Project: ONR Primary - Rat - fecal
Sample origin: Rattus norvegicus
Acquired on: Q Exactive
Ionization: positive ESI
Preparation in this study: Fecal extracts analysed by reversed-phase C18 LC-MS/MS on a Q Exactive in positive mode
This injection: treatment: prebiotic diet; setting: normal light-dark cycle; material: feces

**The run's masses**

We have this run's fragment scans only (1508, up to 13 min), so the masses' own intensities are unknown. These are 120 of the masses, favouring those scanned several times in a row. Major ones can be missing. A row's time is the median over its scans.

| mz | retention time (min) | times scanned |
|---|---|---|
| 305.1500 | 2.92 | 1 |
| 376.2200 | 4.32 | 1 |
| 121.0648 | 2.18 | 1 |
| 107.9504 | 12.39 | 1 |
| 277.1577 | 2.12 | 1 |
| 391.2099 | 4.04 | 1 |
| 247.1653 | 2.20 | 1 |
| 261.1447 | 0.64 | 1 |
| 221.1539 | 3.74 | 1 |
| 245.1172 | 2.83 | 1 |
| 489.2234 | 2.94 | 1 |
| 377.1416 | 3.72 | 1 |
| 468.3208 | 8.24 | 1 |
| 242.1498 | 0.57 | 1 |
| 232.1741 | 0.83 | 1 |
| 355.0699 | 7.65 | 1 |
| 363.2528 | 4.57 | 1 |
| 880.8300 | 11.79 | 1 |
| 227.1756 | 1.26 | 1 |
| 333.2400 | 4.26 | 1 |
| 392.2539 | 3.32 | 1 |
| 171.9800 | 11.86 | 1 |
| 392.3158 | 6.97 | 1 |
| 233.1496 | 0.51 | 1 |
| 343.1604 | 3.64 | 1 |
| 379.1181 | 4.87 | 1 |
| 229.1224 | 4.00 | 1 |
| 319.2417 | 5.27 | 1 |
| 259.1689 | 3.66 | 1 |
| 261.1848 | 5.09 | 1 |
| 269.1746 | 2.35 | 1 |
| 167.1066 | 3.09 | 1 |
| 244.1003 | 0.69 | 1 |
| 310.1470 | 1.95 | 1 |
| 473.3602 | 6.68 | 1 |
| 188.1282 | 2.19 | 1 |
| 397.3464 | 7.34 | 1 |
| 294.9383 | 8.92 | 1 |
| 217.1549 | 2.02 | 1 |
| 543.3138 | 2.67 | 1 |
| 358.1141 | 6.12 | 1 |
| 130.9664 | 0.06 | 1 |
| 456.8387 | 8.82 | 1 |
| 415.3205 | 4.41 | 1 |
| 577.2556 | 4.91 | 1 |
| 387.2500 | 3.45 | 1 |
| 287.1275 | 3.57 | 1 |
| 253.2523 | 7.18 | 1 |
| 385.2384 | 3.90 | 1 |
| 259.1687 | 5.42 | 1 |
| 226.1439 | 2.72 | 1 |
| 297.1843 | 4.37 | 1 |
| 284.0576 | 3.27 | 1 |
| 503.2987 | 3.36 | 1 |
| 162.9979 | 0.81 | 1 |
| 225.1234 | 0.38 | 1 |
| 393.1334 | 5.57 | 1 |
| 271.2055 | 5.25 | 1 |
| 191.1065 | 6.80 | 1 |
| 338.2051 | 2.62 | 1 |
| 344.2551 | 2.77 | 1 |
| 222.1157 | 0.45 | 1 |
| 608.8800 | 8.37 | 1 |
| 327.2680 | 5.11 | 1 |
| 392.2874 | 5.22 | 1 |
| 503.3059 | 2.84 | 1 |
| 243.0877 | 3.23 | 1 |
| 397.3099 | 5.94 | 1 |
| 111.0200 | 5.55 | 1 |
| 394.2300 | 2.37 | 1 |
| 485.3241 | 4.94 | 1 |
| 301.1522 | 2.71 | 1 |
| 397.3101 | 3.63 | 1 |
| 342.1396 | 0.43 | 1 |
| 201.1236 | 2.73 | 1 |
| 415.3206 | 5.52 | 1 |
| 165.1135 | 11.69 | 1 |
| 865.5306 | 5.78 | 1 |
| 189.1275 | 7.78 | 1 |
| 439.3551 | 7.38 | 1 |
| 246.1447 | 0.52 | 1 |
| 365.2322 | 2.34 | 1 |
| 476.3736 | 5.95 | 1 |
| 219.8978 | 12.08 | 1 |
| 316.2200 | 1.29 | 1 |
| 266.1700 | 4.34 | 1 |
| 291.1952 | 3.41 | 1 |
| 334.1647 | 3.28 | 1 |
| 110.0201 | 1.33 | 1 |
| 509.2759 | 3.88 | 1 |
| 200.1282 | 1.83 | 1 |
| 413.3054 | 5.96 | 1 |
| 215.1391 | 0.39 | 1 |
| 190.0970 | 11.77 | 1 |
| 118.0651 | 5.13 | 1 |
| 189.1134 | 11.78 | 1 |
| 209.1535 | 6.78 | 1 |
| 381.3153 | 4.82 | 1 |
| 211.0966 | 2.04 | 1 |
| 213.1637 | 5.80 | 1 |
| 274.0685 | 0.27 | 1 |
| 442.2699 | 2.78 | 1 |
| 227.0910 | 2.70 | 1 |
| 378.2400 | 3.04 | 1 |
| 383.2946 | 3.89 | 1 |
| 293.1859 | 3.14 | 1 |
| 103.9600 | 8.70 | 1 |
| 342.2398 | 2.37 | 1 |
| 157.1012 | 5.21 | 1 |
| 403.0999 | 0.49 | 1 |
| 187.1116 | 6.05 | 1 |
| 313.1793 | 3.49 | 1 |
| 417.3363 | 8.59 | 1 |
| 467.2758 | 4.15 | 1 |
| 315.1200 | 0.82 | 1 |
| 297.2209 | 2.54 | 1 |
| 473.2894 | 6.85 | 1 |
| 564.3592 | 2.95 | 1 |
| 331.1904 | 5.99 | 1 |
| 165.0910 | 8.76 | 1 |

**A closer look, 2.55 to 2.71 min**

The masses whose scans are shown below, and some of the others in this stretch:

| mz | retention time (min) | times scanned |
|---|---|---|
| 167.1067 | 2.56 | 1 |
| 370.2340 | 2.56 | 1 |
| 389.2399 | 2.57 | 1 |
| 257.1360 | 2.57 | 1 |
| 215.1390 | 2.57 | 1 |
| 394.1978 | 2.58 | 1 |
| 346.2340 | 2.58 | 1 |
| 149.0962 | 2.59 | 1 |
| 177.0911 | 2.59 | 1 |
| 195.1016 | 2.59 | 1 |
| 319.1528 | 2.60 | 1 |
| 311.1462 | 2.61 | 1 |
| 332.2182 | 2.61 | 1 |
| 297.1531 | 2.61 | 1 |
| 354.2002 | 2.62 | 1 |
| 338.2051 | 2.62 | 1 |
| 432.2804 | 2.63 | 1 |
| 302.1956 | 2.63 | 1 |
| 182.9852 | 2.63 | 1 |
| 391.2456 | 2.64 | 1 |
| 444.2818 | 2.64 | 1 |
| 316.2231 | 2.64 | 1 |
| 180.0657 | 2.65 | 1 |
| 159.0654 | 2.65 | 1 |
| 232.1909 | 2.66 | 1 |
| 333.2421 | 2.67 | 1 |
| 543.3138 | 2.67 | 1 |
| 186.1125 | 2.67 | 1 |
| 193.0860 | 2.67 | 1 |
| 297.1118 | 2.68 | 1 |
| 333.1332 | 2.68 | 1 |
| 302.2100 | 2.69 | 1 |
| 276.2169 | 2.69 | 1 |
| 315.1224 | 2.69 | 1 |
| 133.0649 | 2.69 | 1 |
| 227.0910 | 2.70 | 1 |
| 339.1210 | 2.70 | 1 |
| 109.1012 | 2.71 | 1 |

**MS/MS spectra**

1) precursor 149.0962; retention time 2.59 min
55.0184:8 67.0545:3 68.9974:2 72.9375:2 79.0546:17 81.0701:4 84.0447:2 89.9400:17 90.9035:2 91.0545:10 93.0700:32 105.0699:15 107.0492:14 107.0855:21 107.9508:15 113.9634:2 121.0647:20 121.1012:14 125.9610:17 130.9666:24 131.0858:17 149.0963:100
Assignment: The ion is C10H13O+.
Fragment ions: 55.0184 C3H3O+ (loss of C7H10) | 67.0545 C5H7+ (loss of C5H6O) | 79.0546 C6H7+ (loss of C4H6O) | 81.0701 C6H9+ (loss of C4H4O) | 91.0545 C7H7+ (loss of C3H6O) | 93.0700 C7H9+ (loss of C3H4O) | 105.0699 C8H9+ (loss of C2H4O) | 107.0492 C7H7O+ (loss of C3H6) | 107.0855 C8H11+ (loss of C2H2O) | 121.0647 C8H9O+ (loss of C2H4) | 121.1012 C9H13+ (loss of CO) | 131.0858 C10H11+ (loss of H2O) | 149.0963 C10H13O+ precursor

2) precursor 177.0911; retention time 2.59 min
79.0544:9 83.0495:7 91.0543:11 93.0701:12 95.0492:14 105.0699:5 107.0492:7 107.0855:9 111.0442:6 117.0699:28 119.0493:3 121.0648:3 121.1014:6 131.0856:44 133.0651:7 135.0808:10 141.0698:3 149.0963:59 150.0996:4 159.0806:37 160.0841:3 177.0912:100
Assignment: The ion is C11H13O2+.
Fragment ions: 79.0544 C6H7+ (loss of C5H6O2) | 83.0495 C5H7O+ (loss of C6H6O) | 91.0543 C7H7+ (loss of C4H6O2) | 93.0701 C7H9+ (loss of C4H4O2) | 95.0492 C6H7O+ (loss of C5H6O) | 105.0699 C8H9+ (loss of C3H4O2) | 107.0492 C7H7O+ (loss of C4H6O) | 107.0855 C8H11+ (loss of C3H2O2) | 111.0442 C6H7O2+ (loss of C5H6) | 117.0699 C9H9+ (loss of C2H4O2) | 119.0493 C8H7O+ (loss of C3H6O) | 121.0648 C8H9O+ (loss of C3H4O) | 121.1014 C9H13+ (loss of C2O2) | 131.0856 C10H11+ (loss of CH2O2) | 133.0651 C9H9O+ (loss of C2H4O) | 135.0808 C9H11O+ (loss of C2H2O) | 141.0698 C11H9+ (loss of 2 H2O) | 149.0963 C10H13O+ (loss of CO) | 159.0806 C11H11O+ (loss of H2O) | 177.0912 C11H13O2+ precursor

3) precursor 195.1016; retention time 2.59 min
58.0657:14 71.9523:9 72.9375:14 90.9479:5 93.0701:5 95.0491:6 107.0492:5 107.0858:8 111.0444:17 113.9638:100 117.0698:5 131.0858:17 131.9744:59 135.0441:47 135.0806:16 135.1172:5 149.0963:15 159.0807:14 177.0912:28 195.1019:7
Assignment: The ion is C11H15O3+.

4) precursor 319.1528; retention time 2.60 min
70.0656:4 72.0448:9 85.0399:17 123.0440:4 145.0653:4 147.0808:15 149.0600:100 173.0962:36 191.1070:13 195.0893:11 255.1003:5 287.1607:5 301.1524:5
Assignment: Losses from the precursor: C6H10O4 to 173.0962. Low-mass fragments fit 85.0399 C3H5N2O+, 72.0448 C3H6NO+.

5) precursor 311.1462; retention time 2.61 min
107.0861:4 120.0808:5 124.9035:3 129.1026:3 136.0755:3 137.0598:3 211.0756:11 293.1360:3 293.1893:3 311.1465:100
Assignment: Losses from the precursor: H2O to 293.1360. Low-mass fragments fit 136.0755 C8H10NO+, 129.1026 C6H13N2O+, 120.0808 C8H10N+, 107.0861 C8H11+.

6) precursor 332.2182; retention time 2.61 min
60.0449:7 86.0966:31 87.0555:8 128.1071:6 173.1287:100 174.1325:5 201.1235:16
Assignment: Likely formula C15H29N3O5 ([M+H]+, ion C15H30N3O5+). Class: Carboxylic acids and derivatives.
Fragment ions: 60.0449 C2H6NO+ | 86.0966 C5H12N+ | 87.0555 C3H7N2O+ | 128.1071 C7H14NO+ | 173.1287 C8H17N2O2+ | 201.1235 C9H17N2O3+
Chance of each structure for C15H29N3O5 [M+H]+: Ser-Ile-Ile, CCC(C)C(NC(=O)C(NC(=O)C(N)CO)C(C)CC)C(=O)O 0.16 | Ser-Ile-Leu, CCC(C)C(NC(=O)C(N)CO)C(=O)NC(CC(C)C)C(=O)O 0.10 | Ser-Leu-Leu, CC(C)CC(NC(=O)C(CC(C)C)NC(=O)C(N)CO)C(=O)O 0.04 | Ser-Leu-Ile, CCC(C)C(NC(=O)C(CC(C)C)NC(=O)C(N)CO)C(=O)O 0.04 | other 0.66

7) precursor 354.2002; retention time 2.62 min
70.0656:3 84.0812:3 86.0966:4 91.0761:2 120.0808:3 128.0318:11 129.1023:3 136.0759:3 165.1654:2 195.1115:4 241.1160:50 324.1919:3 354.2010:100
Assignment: Appears at about the same time as scan 6, and the two masses fit one molecule, C15H29N3O5, as [M+H]+ there and [M+Na]+ here. That would make the ion C15H29N3NaO5+.
Fragment ions: 70.0656 C4H8N+ | 84.0812 C5H10N+ | 86.0966 C5H12N+ | 91.0761 C4H11O2+ | 120.0808 C8H10N+ | 128.0318 C3H7NNaO3+ | 129.1023 C6H13N2O+ | 136.0759 C8H10NO+ | 195.1115 C8H16N2NaO2+ | 241.1160 C9H18N2NaO4+ | 354.2010 C15H29N3NaO5+ precursor
Chance of each structure for C15H29N3O5 [M+Na]+: Ile-Ser-Ile, CCC(C)C(N)C(=O)NC(CO)C(=O)NC(C(=O)O)C(C)CC 0.12 | other 0.88

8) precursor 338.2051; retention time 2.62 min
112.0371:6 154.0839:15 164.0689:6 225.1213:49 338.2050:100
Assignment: Likely formula C15H29N3O4 ([M+Na]+, ion C15H29N3NaO4+).
Fragment ions: 112.0371 C3H7NNaO2+ | 154.0839 C6H13NNaO2+ | 164.0689 C7H11NNaO2+ | 225.1213 C9H18N2NaO3+ | 338.2050 C15H29N3NaO4+ precursor

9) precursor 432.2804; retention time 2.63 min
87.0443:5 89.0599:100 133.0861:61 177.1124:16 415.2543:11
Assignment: Likely Nonaethylene glycol, OCCOCCOCCOCCOCCOCCOCCOCCOCCO (C18H38O10, [M+NH4]+). Class: Organooxygen compounds.
Fragment ions: 87.0443 C4H7O2+ | 89.0599 C4H9O2+ | 133.0861 C6H13O3+ | 177.1124 C8H17O4+ | 415.2543 C18H39O10+ (loss of NH3)
Chance of each structure for C18H38O10 [M+NH4]+: Nonaethylene glycol, OCCOCCOCCOCCOCCOCCOCCOCCOCCO 0.88 | other 0.12

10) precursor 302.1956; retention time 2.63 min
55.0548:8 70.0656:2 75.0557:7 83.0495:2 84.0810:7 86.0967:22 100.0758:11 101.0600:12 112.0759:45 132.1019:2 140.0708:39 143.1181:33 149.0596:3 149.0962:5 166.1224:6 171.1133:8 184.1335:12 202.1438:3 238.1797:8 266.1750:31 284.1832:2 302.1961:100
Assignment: Likely formula C15H27NO5 ([M+H]+, ion C15H28NO5+).
Fragment ions: 55.0548 C4H7+ | 70.0656 C4H8N+ | 83.0495 C5H7O+ | 84.0810 C5H10N+ | 86.0967 C5H12N+ | 100.0758 C5H10NO+ | 101.0600 C5H9O2+ | 112.0759 C6H10NO+ | 132.1019 C6H14NO2+ | 140.0708 C7H10NO2+ | 149.0596 C9H9O2+ | 149.0962 C10H13O+ | 166.1224 C10H16NO+ | 184.1335 C10H18NO2+ | 202.1438 C10H20NO3+ | 238.1797 C14H24NO2+ (loss of CH2O2 + H2O) | 266.1750 C15H24NO3+ (loss of 2 H2O) | 302.1961 C15H28NO5+ precursor

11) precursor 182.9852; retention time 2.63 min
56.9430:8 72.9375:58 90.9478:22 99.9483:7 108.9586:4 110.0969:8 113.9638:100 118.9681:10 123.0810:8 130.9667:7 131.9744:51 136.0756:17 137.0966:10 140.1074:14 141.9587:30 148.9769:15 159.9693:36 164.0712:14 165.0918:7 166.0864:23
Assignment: Likely inorganic or metal-containing ion.

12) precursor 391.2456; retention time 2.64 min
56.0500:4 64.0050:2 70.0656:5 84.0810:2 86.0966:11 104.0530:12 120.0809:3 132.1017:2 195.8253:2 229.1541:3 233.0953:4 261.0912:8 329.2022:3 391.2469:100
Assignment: Ion formula probably C17H33N4O6+. What was isolated is the M+2 isotope of that ion.

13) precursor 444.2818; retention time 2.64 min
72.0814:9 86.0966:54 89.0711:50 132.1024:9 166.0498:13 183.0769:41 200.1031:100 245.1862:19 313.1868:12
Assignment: Likely formula C20H37N5O6 ([M+H]+, ion C20H38N5O6+).
Fragment ions: 72.0814 C4H10N+ | 86.0966 C5H12N+ | 89.0711 C3H9N2O+ | 132.1024 C6H14NO2+ | 166.0498 C8H8NO3+ | 183.0769 C8H11N2O3+ | 200.1031 C8H14N3O3+ | 245.1862 C12H25N2O3+ | 313.1868 C14H25N4O4+
Chance of each structure for C20H37N5O6 [M+H]+: CC(C)CC(NC(=O)C(CC(C)C)NC(=O)C(CCC(N)=O)NC(=O)C(C)N)C(=O)O (in silico) 0.07 | CCC(C)C(NC(=O)C(CC(C)C)NC(=O)C(CCC(N)=O)NC(=O)C(C)N)C(=O)O (in silico) 0.03 | other 0.90

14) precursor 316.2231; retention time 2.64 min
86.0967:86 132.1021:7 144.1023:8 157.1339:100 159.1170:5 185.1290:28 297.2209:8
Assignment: Appears at about the same time as scan 8, and together they fit one molecule, C15H29N3O4, as [M+Na]+ there and [M+H]+ here. That would make the ion C15H30N3O4+.
Fragment ions: 86.0967 C5H12N+ | 132.1021 C6H14NO2+ | 144.1023 C7H14NO2+ | 157.1339 C8H17N2O+ | 159.1170 C12H15+ | 185.1290 C9H17N2O2+
Chance of each structure for C15H29N3O4 [M+H]+: Ala-Ile-Ile, CCC(C)C(NC(=O)C(NC(=O)C(C)N)C(C)CC)C(=O)O 0.08 | Ala-Ile-Leu, CCC(C)C(NC(=O)C(C)N)C(=O)NC(CC(C)C)C(=O)O 0.06 | Ala-Leu-Ile, CCC(C)C(NC(=O)C(CC(C)C)NC(=O)C(C)N)C(=O)O 0.05 | Ala-Leu-Leu, CC(C)CC(NC(=O)C(CC(C)C)NC(=O)C(C)N)C(=O)O 0.03 | other 0.78

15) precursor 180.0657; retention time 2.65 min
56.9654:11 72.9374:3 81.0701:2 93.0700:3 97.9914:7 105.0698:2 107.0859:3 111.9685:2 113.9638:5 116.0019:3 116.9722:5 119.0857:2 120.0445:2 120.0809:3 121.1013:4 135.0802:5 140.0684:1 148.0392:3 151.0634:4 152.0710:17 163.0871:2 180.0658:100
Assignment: Ion formula probably C9H10NO3+. This ion alone may not settle the call.

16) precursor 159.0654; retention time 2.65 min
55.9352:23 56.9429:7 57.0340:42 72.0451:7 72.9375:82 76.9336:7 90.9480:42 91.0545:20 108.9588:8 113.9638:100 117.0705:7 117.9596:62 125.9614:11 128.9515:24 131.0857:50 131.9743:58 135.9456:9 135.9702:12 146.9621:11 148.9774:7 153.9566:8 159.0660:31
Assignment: Ion formula probably C7H11O4+. This scan alone may not settle the call. Much of the strong signal is not assigned to this ion.

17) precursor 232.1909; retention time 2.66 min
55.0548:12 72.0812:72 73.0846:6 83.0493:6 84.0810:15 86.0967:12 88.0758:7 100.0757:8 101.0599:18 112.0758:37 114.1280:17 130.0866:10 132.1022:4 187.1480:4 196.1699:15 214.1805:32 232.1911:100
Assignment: Likely formula C12H25NO3 ([M+H]+, ion C12H26NO3+).
Fragment ions: 55.0548 C4H7+ | 72.0812 C4H10N+ | 83.0493 C5H7O+ | 84.0810 C5H10N+ | 86.0967 C5H12N+ | 88.0758 C4H10NO+ | 100.0757 C5H10NO+ | 101.0599 C5H9O2+ | 112.0758 C6H10NO+ | 114.1280 C7H16N+ | 130.0866 C6H12NO2+ | 132.1022 C6H14NO2+ | 196.1699 C12H22NO+ (loss of 2 H2O) | 214.1805 C12H24NO2+ (loss of H2O) | 232.1911 C12H26NO3+ precursor

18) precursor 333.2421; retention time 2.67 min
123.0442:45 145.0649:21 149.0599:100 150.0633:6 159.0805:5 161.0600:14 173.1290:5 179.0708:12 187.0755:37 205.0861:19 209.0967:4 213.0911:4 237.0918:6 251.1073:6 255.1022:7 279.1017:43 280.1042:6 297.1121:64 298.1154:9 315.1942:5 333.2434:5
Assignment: Likely formula C21H32O3 ([M+H]+, ion C21H33O3+).
Fragment ions: 123.0442 C7H7O2+ | 145.0649 C10H9O+ | 149.0599 C9H9O2+ | 159.0805 C11H11O+ | 161.0600 C10H9O2+ | 179.0708 C10H11O3+ | 205.0861 C12H13O3+ | 333.2434 C21H33O3+ precursor
Chance of each structure for C21H32O3 [M+H]+: 17alpha-hydroxypregnenolone, CC(=O)C1(O)CCC2C3CC=C4CC(O)CCC4(C)C3CCC21C 0.43 | other 0.57

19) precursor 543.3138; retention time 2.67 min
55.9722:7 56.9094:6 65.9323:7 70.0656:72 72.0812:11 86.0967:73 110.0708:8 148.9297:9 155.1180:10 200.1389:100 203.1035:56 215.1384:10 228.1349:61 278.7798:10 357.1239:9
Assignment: Likely formula C24H42N6O8 ([M+H]+, ion C24H43N6O8+). Class: Polypeptides.
Fragment ions: 70.0656 C4H8N+ | 72.0812 C4H10N+ | 86.0967 C5H12N+ | 110.0708 C5H8N3+ | 155.1180 C8H15N2O+ | 200.1389 C9H18N3O2+ | 228.1349 C10H18N3O3+

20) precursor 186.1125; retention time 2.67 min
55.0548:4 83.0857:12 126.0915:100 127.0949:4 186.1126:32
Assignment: The ion is C9H16NO3+.
Fragment ions: 55.0548 C4H7+ | 83.0857 C6H11+ | 126.0915 C7H12NO+ (loss of C2H4O2) | 186.1126 C9H16NO3+ precursor

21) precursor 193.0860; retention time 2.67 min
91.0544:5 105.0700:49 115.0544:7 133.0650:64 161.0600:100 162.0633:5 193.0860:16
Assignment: The ion is C11H13O3+. Class: Phenols.
Fragment ions: 91.0544 C7H7+ | 105.0700 C8H9+ (loss of C3H4O3) | 115.0544 C9H7+ (loss of C2H6O3) | 133.0650 C9H9O+ (loss of C2H4O2) | 161.0600 C10H9O2+ (loss of CH4O) | 193.0860 C11H13O3+ precursor

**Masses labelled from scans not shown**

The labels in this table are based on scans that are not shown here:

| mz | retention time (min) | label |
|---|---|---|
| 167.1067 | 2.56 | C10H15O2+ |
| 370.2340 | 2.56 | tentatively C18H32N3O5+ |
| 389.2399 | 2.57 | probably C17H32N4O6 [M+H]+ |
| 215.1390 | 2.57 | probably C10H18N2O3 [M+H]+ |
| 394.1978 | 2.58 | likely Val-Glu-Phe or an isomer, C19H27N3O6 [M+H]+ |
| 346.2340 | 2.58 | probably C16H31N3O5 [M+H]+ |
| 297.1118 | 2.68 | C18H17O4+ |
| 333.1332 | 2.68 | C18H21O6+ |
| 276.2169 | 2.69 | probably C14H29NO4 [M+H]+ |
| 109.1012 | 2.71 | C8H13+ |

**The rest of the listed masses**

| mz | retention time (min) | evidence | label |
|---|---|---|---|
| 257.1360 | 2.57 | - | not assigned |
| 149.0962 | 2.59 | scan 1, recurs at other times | C10H13O+ (perhaps background, or a peak's tail) |
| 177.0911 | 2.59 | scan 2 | C11H13O2+ |
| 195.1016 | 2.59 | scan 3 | probably C11H15O3+ |
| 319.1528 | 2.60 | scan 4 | not assigned |
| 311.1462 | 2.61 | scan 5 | not assigned |
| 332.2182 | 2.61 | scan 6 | probably C15H29N3O5 [M+H]+ |
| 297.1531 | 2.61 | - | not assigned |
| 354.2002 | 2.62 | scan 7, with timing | probably [M+Na]+ of the molecule that gives 332.2182 (C15H29N3O5) |
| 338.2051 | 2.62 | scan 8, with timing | probably [M+Na]+ of the molecule that gives 316.2231 (C15H29N3O4) |
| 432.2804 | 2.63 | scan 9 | likely Nonaethylene glycol, C18H38O10 [M+NH4]+, usually a lab contaminant |
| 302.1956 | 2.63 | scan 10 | probably C15H27NO5 [M+H]+ |
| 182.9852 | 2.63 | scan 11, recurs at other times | probably an inorganic or metal-containing ion (perhaps background, or a peak's tail) |
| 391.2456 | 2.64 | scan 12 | perhaps an isotope peak of C17H33N4O6+ |
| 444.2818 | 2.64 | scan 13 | probably C20H37N5O6 [M+H]+ |
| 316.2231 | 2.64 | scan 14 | probably C15H29N3O4 [M+H]+ |
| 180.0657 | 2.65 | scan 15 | tentatively C9H10NO3+ |
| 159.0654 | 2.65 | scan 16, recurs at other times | tentatively C7H11O4+ (the spectrum may be mixed) (perhaps background, or a peak's tail) |
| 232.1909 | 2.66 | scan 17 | probably C12H25NO3 [M+H]+ |
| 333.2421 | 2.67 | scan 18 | probably C21H32O3 [M+H]+ |
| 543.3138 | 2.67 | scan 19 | probably C24H42N6O8 [M+H]+ |
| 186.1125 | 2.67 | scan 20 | C9H16NO3+ |
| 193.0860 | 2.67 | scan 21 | C11H13O3+ |
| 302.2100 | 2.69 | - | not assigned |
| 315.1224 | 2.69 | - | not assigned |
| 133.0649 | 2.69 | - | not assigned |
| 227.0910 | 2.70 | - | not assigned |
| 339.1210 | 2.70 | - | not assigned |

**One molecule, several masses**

- At 2.61 min, 2 masses probably come from one molecule, C15H29N3O5: 332.2182 [M+H]+ and 354.2002 [M+Na]+.
- At 2.64 min, 2 masses probably come from one molecule, C15H29N3O4: 316.2231 [M+H]+ and 338.2051 [M+Na]+.